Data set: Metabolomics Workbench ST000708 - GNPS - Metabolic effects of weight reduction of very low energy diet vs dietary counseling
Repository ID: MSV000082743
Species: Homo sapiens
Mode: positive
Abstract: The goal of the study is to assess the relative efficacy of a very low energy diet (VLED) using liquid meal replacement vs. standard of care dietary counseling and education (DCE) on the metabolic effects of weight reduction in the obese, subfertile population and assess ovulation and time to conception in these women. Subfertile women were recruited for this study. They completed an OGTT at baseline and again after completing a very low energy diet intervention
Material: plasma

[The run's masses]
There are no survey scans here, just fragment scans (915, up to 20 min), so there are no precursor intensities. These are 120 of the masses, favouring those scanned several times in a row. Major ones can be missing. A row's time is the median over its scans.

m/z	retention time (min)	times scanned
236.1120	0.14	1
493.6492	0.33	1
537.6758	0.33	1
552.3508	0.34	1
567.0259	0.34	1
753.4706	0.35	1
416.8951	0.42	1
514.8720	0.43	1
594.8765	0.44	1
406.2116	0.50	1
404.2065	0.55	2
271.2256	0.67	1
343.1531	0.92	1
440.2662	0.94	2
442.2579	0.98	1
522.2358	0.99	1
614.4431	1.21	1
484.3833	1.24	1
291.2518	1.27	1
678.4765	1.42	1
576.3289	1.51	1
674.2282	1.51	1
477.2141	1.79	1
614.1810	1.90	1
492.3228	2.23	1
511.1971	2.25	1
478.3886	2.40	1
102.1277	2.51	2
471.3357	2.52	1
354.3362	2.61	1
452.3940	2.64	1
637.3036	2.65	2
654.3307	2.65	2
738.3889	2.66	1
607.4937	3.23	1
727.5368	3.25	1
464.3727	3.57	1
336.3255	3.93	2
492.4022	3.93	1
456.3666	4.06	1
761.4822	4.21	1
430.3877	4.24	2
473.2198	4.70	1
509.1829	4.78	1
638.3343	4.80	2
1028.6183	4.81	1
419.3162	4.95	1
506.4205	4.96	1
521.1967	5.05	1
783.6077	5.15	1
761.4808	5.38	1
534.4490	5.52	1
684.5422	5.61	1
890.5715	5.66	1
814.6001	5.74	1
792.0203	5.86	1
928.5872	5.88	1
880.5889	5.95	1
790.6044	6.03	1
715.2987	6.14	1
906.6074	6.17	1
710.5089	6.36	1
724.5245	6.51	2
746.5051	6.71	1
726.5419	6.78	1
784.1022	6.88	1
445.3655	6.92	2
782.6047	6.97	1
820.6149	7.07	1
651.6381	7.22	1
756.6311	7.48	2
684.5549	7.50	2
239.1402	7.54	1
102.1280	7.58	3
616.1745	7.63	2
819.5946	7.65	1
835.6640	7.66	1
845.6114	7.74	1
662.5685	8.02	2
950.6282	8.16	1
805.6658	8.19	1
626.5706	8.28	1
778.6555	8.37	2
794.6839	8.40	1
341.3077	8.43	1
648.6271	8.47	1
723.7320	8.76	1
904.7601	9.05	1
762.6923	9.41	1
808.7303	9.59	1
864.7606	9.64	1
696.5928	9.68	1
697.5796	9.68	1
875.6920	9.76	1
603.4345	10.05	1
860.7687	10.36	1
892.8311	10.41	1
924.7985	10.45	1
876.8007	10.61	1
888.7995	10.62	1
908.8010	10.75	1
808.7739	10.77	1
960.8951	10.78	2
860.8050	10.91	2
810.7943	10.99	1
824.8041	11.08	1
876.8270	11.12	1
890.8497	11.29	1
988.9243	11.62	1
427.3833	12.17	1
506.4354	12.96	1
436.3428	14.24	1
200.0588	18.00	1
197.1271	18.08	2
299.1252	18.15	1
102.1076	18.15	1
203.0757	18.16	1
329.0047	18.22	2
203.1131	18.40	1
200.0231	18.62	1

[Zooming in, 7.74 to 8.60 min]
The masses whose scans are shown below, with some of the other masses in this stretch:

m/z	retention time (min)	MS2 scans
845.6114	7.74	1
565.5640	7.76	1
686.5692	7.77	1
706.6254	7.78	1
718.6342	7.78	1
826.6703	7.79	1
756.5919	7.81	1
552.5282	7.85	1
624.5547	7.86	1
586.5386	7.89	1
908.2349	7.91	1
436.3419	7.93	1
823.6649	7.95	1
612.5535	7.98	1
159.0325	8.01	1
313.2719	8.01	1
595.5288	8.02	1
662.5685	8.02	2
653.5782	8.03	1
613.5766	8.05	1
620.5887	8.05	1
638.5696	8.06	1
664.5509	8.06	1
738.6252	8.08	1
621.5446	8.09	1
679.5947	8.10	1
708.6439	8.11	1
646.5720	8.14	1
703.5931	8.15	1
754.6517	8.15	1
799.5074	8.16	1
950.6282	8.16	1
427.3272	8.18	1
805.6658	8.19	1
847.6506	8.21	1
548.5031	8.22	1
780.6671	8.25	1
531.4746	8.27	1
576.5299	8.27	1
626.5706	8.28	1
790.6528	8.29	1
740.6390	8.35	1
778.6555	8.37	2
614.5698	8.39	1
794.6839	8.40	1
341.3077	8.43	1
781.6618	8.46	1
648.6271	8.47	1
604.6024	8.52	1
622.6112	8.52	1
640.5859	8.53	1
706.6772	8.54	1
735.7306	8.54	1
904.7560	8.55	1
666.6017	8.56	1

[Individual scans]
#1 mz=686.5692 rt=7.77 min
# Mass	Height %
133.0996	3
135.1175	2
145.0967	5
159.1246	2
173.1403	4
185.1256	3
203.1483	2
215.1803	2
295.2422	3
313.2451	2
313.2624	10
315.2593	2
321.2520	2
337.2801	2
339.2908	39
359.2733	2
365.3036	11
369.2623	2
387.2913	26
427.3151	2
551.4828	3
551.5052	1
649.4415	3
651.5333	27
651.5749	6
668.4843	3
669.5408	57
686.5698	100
diacylglycerol; DG 18:1_22:5; C43H72O5; [M+NH4]+.
Assigned peaks:
m/z 686.5698 C43H76NO5+ precursor
m/z 669.5408 C43H73O5+ (NH3 lost)
m/z 651.5333 C43H71O4+ (H2O + NH3 lost)
m/z 551.4828 C38H63O2+
m/z 387.2913 C25H39O3+
m/z 365.3036 C23H41O3+
m/z 339.2908 C21H39O3+
m/z 295.2422 C22H31+

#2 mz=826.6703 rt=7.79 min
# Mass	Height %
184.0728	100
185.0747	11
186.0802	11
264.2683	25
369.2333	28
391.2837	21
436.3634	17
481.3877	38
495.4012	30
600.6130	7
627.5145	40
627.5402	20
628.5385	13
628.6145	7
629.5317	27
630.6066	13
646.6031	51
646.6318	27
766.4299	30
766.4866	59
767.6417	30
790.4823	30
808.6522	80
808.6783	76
ether phosphatidylcholine; PC O-40:3; C48H92NO7P; [M+H]+.
Assigned peaks:
m/z 808.6522 C48H91NO6P+ (H2O lost)
m/z 646.6318 C46H80N+
m/z 628.5385 C37H75NO4P+
m/z 627.5145 C37H72O5P+
m/z 391.2837 C24H39O4+
m/z 264.2683 C18H34N+
m/z 184.0728 C5H15NO4P+

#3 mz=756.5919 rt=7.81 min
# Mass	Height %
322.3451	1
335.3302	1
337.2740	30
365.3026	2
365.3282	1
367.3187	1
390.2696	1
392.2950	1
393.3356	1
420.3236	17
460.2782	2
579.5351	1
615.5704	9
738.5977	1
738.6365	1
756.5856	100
C43H83NO7P+; most likely C43H82NO7P as [M+H]+. No structure assigned. (p = 0.99).
Assigned peaks:
m/z 756.5856 C43H83NO7P+ precursor
m/z 615.5704 C41H75O3+
m/z 420.3236 C22H47NO4P+
m/z 365.3026 C23H41O3+
m/z 337.2740 C21H37O3+
m/z 335.3302 C23H43O+

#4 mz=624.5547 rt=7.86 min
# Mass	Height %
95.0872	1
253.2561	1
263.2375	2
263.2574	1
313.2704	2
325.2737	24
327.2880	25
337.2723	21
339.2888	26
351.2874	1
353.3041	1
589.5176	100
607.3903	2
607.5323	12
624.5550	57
DG 35:2, C38H70O5, [M+NH4]+; diacylglycerol by its class-specific fragments.
Assigned peaks:
m/z 607.5323 C38H71O5+ (NH3 lost)
m/z 589.5176 C38H69O4+ (H2O + NH3 lost)
m/z 339.2888 C21H39O3+
m/z 337.2723 C21H37O3+
m/z 327.2880 C20H39O3+
m/z 325.2737 C20H37O3+

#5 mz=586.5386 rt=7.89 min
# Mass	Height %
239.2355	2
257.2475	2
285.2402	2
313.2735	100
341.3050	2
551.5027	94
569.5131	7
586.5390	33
Lipid: DG 16:0_16:0 (C35H68O5, [M+NH4]+).
Assigned peaks:
m/z 586.5390 C35H72NO5+ precursor
m/z 569.5131 C35H69O5+ (NH3 lost)
m/z 551.5027 C35H67O4+ (H2O + NH3 lost)
m/z 313.2735 C19H37O3+

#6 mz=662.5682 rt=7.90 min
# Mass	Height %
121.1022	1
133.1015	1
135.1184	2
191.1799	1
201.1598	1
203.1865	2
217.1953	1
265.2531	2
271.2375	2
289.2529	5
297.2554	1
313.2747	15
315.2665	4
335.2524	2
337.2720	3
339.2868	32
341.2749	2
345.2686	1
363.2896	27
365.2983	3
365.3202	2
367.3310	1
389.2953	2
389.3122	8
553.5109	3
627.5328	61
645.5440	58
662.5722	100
diacylglycerol; DG 38:4; C41H72O5; [M+NH4]+. Sum composition; the individual chains are not resolved.
Assigned peaks:
m/z 662.5722 C41H76NO5+ precursor
m/z 645.5440 C41H73O5+ (NH3 lost)
m/z 627.5328 C41H71O4+ (H2O + NH3 lost)
m/z 363.2896 C23H39O3+
m/z 337.2720 C21H37O3+
m/z 315.2665 C22H35O+
m/z 313.2747 C19H37O3+
m/z 289.2529 C20H33O+

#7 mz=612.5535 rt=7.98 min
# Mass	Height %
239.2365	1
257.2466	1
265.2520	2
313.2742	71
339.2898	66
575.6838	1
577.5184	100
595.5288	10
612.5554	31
[M+NH4]+ of DG 16:0_18:1, C37H70O5 (rule-based lipid annotation).
Assigned peaks:
m/z 612.5554 C37H74NO5+ precursor
m/z 595.5288 C37H71O5+ (NH3 lost)
m/z 577.5184 C37H69O4+ (H2O + NH3 lost)
m/z 339.2898 C21H39O3+
m/z 313.2742 C19H37O3+

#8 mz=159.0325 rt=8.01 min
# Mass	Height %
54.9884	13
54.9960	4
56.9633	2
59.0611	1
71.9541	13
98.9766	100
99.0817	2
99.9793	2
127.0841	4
Reads as inorganic or metal-containing ion. (p = 0.80)

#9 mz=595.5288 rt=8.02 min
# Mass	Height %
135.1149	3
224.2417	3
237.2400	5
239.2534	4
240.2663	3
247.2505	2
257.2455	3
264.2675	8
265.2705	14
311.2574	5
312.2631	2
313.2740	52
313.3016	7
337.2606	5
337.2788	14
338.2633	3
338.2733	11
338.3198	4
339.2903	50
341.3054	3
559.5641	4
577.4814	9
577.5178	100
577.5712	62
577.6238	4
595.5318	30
Comes out with scan 7, and together they fit one molecule, C37H70O5, as [M+NH4]+ there and [M+H]+ here. So this ion is probably C37H71O5+.
Assigned peaks:
m/z 595.5318 C37H71O5+ precursor
m/z 577.5178 C37H69O4+ (H2O lost)
m/z 339.2903 C21H39O3+
m/z 313.2740 C19H37O3+
m/z 311.2574 C19H35O3+

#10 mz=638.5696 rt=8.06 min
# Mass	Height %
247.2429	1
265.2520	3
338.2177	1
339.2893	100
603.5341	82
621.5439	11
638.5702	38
Fragments are those of a diacylglycerol. Mass fits DG 18:1_18:1, C39H72O5, as [M+NH4]+.
Assigned peaks:
m/z 638.5702 C39H76NO5+ precursor
m/z 621.5439 C39H73O5+ (NH3 lost)
m/z 603.5341 C39H71O4+ (H2O + NH3 lost)
m/z 339.2893 C21H39O3+

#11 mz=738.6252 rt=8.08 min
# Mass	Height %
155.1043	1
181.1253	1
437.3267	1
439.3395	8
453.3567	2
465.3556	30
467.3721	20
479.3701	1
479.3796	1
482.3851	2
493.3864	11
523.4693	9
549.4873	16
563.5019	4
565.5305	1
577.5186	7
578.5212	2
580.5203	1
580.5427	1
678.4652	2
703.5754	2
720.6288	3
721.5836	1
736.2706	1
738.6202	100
Ion formula probably C44H84NO7+.
Assigned peaks:
m/z 738.6202 C44H84NO7+ precursor
m/z 577.5186 C37H69O4+
m/z 563.5019 C36H67O4+
m/z 549.4873 C35H65O4+
m/z 523.4693 C33H63O4+
m/z 493.3864 C30H53O5+
m/z 482.3851 C28H52NO5+
m/z 467.3721 C28H51O5+
m/z 465.3556 C28H49O5+
m/z 453.3567 C27H49O5+
m/z 439.3395 C26H47O5+

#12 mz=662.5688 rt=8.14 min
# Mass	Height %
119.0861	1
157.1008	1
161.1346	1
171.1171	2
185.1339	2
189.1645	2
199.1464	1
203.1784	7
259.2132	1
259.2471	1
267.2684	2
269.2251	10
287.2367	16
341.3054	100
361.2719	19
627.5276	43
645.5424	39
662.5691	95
Ion formula probably C41H76NO5+.
Assigned peaks:
m/z 662.5691 C41H76NO5+ precursor
m/z 645.5424 C41H73O5+ (NH3 lost)
m/z 361.2719 C23H37O3+
m/z 341.3054 C21H41O3+
m/z 287.2367 C20H31O+
m/z 269.2251 C20H29+
m/z 203.1784 C15H23+

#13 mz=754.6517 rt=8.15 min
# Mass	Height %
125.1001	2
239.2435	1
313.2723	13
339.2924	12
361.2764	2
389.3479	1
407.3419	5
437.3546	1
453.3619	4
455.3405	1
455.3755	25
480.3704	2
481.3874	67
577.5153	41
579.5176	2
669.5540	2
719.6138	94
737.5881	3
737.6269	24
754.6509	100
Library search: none. Formula: undetermined. Neutral losses: NH3 to 737.6269, H2O + NH3 to 719.6138.

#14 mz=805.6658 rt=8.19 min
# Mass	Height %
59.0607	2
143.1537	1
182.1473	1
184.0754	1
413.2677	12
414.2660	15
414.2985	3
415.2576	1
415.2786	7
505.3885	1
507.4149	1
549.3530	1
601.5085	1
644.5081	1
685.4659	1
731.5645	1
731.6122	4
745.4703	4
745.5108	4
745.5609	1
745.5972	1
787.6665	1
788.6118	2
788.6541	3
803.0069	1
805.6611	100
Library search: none. Formula: undetermined. Fragments with one fitting formula: 143.1537 C8H19N2+, 59.0607 C2H7N2+.

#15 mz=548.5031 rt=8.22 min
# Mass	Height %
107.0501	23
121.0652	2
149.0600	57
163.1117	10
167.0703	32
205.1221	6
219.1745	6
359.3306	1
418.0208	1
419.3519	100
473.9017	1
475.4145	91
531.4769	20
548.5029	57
Composition C35H66NO3+; not identified further. (p = 1.00). Class: Fatty Acyls.
Assigned peaks:
m/z 548.5029 C35H66NO3+ precursor
m/z 531.4769 C35H63O3+ (NH3 lost)
m/z 475.4145 C31H55O3+ (C4H11N lost)
m/z 419.3519 C27H47O3+
m/z 219.1745 C15H23O+
m/z 205.1221 C13H17O2+
m/z 167.0703 C9H11O3+
m/z 163.1117 C11H15O+
m/z 149.0600 C9H9O2+

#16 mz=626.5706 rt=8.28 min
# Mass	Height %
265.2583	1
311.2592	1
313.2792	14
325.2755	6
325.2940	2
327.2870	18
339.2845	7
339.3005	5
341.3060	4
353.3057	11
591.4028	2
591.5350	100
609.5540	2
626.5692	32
C38H76NO5+; most likely C38H72O5 as [M+NH4]+. No structure assigned. (p = 0.98). Class: Glycerolipids.
Assigned peaks:
m/z 626.5692 C38H76NO5+ precursor
m/z 591.5350 C38H71O4+ (H2O + NH3 lost)
m/z 353.3057 C22H41O3+
m/z 341.3060 C21H41O3+
m/z 327.2870 C20H39O3+

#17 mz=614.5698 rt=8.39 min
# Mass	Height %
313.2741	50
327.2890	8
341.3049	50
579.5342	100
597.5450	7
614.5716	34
Fragments are those of a diacylglycerol. Mass fits DG 16:0_18:0, C37H72O5, as [M+NH4]+.
Assigned peaks:
m/z 614.5716 C37H76NO5+ precursor
m/z 597.5450 C37H73O5+ (NH3 lost)
m/z 579.5342 C37H71O4+ (H2O + NH3 lost)
m/z 341.3049 C21H41O3+
m/z 327.2890 C20H39O3+
m/z 313.2741 C19H37O3+

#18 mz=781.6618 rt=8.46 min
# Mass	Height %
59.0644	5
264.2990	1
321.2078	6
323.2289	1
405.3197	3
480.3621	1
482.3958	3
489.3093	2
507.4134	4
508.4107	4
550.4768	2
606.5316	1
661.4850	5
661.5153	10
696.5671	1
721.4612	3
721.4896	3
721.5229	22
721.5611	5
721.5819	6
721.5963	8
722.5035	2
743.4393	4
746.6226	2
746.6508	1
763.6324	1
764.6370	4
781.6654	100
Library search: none. Formula: undetermined. Neutral losses: NH3 to 764.6370, H2O + NH3 to 746.6226.

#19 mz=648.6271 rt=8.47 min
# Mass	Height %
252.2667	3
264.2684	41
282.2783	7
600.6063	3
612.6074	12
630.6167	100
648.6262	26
The fragments point to ceramide: Cer 18:1;O2/24:1, C42H81NO3, [M+H]+.
Assigned peaks:
m/z 648.6262 C42H82NO3+ precursor
m/z 630.6167 C42H80NO2+ (H2O lost)
m/z 612.6074 C42H78NO+ (2 H2O lost)
m/z 282.2783 C18H36NO+
m/z 264.2684 C18H34N+

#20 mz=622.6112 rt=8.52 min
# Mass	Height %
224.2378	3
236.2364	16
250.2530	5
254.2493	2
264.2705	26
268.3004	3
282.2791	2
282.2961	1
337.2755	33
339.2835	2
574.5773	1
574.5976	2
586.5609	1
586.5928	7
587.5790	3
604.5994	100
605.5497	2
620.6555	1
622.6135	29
C40H80NO3+; most likely C40H79NO3 as [M+H]+. No structure assigned. (p = 0.95). Class: Sphingolipids.
Assigned peaks:
m/z 622.6135 C40H80NO3+ precursor
m/z 604.5994 C40H78NO2+ (H2O lost)
m/z 586.5928 C40H76NO+ (2 H2O lost)
m/z 250.2530 C17H32N+
m/z 236.2364 C16H30N+

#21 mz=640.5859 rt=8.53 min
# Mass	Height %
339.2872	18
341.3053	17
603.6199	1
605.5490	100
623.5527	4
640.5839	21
C39H78NO5+; most likely C39H74O5 as [M+NH4]+. No structure assigned. (p = 1.00). Class: Glycerolipids.
Assigned peaks:
m/z 640.5839 C39H78NO5+ precursor
m/z 605.5490 C39H73O4+ (H2O + NH3 lost)
m/z 341.3053 C21H41O3+
m/z 339.2872 C21H39O3+

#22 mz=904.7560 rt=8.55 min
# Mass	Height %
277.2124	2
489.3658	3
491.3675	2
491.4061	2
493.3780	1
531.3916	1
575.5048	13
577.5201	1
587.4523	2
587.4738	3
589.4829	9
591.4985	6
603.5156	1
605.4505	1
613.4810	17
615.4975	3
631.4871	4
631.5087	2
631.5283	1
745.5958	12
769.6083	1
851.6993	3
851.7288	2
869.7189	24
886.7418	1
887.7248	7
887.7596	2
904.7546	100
C55H102NO8+; most likely C55H98O8 as [M+NH4]+. No structure assigned. (p = 0.93). Class: Glycerolipids.
Assigned peaks:
m/z 904.7546 C55H102NO8+ precursor
m/z 887.7596 C55H101NO7+•
m/z 869.7189 C55H97O7+ (H2O + NH3 lost)
m/z 851.7288 C52H99O8+ (C3H3N lost)
m/z 745.5958 C46H81O7+
m/z 631.5283 C40H71O5+
m/z 615.4975 C39H67O5+
m/z 591.4985 C37H67O5+
m/z 589.4829 C37H65O5+
m/z 587.4523 C33H63O8+
m/z 577.5201 C37H69O4+
m/z 575.5048 C37H67O4+
m/z 491.4061 C31H55O4+
m/z 491.3675 C37H47+

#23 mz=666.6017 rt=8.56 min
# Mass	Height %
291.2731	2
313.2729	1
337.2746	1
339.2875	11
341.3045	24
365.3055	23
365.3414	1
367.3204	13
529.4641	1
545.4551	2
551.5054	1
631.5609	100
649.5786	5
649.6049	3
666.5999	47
DG 38:2, C41H76O5, [M+NH4]+; diacylglycerol by its class-specific fragments.
Assigned peaks:
m/z 666.5999 C41H80NO5+ precursor
m/z 649.5786 C41H77O5+ (NH3 lost)
m/z 367.3204 C23H43O3+
m/z 365.3055 C23H41O3+
m/z 341.3045 C21H41O3+
m/z 339.2875 C21H39O3+

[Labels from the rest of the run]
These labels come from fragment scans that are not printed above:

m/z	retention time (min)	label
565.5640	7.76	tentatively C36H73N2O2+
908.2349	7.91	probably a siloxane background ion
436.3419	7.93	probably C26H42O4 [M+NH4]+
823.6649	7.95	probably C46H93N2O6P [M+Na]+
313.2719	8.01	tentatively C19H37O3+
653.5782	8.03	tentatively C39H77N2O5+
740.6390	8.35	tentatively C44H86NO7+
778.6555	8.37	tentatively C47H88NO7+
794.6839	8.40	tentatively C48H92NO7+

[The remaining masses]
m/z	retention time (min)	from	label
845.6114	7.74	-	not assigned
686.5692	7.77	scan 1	DG 18:1_22:5, C43H72O5 [M+NH4]+
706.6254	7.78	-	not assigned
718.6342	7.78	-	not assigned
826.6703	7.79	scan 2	PC O-40:3, C48H92NO7P [M+H]+
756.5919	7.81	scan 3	probably C43H82NO7P [M+H]+
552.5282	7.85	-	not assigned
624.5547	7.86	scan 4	DG 35:2, C38H70O5 [M+NH4]+
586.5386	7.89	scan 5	DG 16:0_16:0, C35H68O5 [M+NH4]+
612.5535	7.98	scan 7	DG 16:0_18:1, C37H70O5 [M+NH4]+
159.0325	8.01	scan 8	probably an inorganic or metal-containing ion
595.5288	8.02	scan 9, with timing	probably [M+H]+ of the molecule that gives 612.5535 (DG 16:0_18:1)
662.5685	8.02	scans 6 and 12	DG 38:4, C41H72O5 [M+NH4]+
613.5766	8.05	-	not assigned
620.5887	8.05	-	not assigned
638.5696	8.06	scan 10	DG 18:1_18:1, C39H72O5 [M+NH4]+
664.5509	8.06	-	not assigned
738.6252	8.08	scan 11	tentatively C44H84NO7+
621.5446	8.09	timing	probably [M+H]+ of the molecule that gives 638.5696 (DG 18:1_18:1)
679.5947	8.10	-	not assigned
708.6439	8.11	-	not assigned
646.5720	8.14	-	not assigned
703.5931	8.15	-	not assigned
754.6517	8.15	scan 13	not assigned
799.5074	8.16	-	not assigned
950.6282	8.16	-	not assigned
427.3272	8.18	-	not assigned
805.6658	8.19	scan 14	not assigned
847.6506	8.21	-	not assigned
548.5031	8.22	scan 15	C35H66NO3+
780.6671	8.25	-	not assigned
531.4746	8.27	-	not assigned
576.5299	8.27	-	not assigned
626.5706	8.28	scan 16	probably C38H72O5 [M+NH4]+
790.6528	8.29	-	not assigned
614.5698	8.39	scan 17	DG 16:0_18:0, C37H72O5 [M+NH4]+
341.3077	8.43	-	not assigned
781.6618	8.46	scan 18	not assigned
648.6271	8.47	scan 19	Cer 18:1;O2/24:1, C42H81NO3 [M+H]+
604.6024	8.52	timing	probably [M+H-H2O]+ of the molecule that gives 622.6112 (C40H79NO3)
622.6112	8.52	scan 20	probably C40H79NO3 [M+H]+
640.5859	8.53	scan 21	probably C39H74O5 [M+NH4]+
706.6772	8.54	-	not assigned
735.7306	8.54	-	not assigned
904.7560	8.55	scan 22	probably C55H98O8 [M+NH4]+
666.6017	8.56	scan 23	DG 38:2, C41H76O5 [M+NH4]+

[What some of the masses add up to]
- At 7.98 min, 2 masses probably come from one molecule, DG 16:0_18:1 (C37H70O5): 612.5535 [M+NH4]+ and 595.5288 [M+H]+.
- At 8.06 min, 2 masses probably come from one molecule, DG 18:1_18:1 (C39H72O5): 638.5696 [M+NH4]+ and 621.5446 [M+H]+.
- At 8.52 min, 2 masses probably come from one molecule, C40H79NO3: 622.6112 [M+H]+ and 604.6024 [M+H-H2O]+.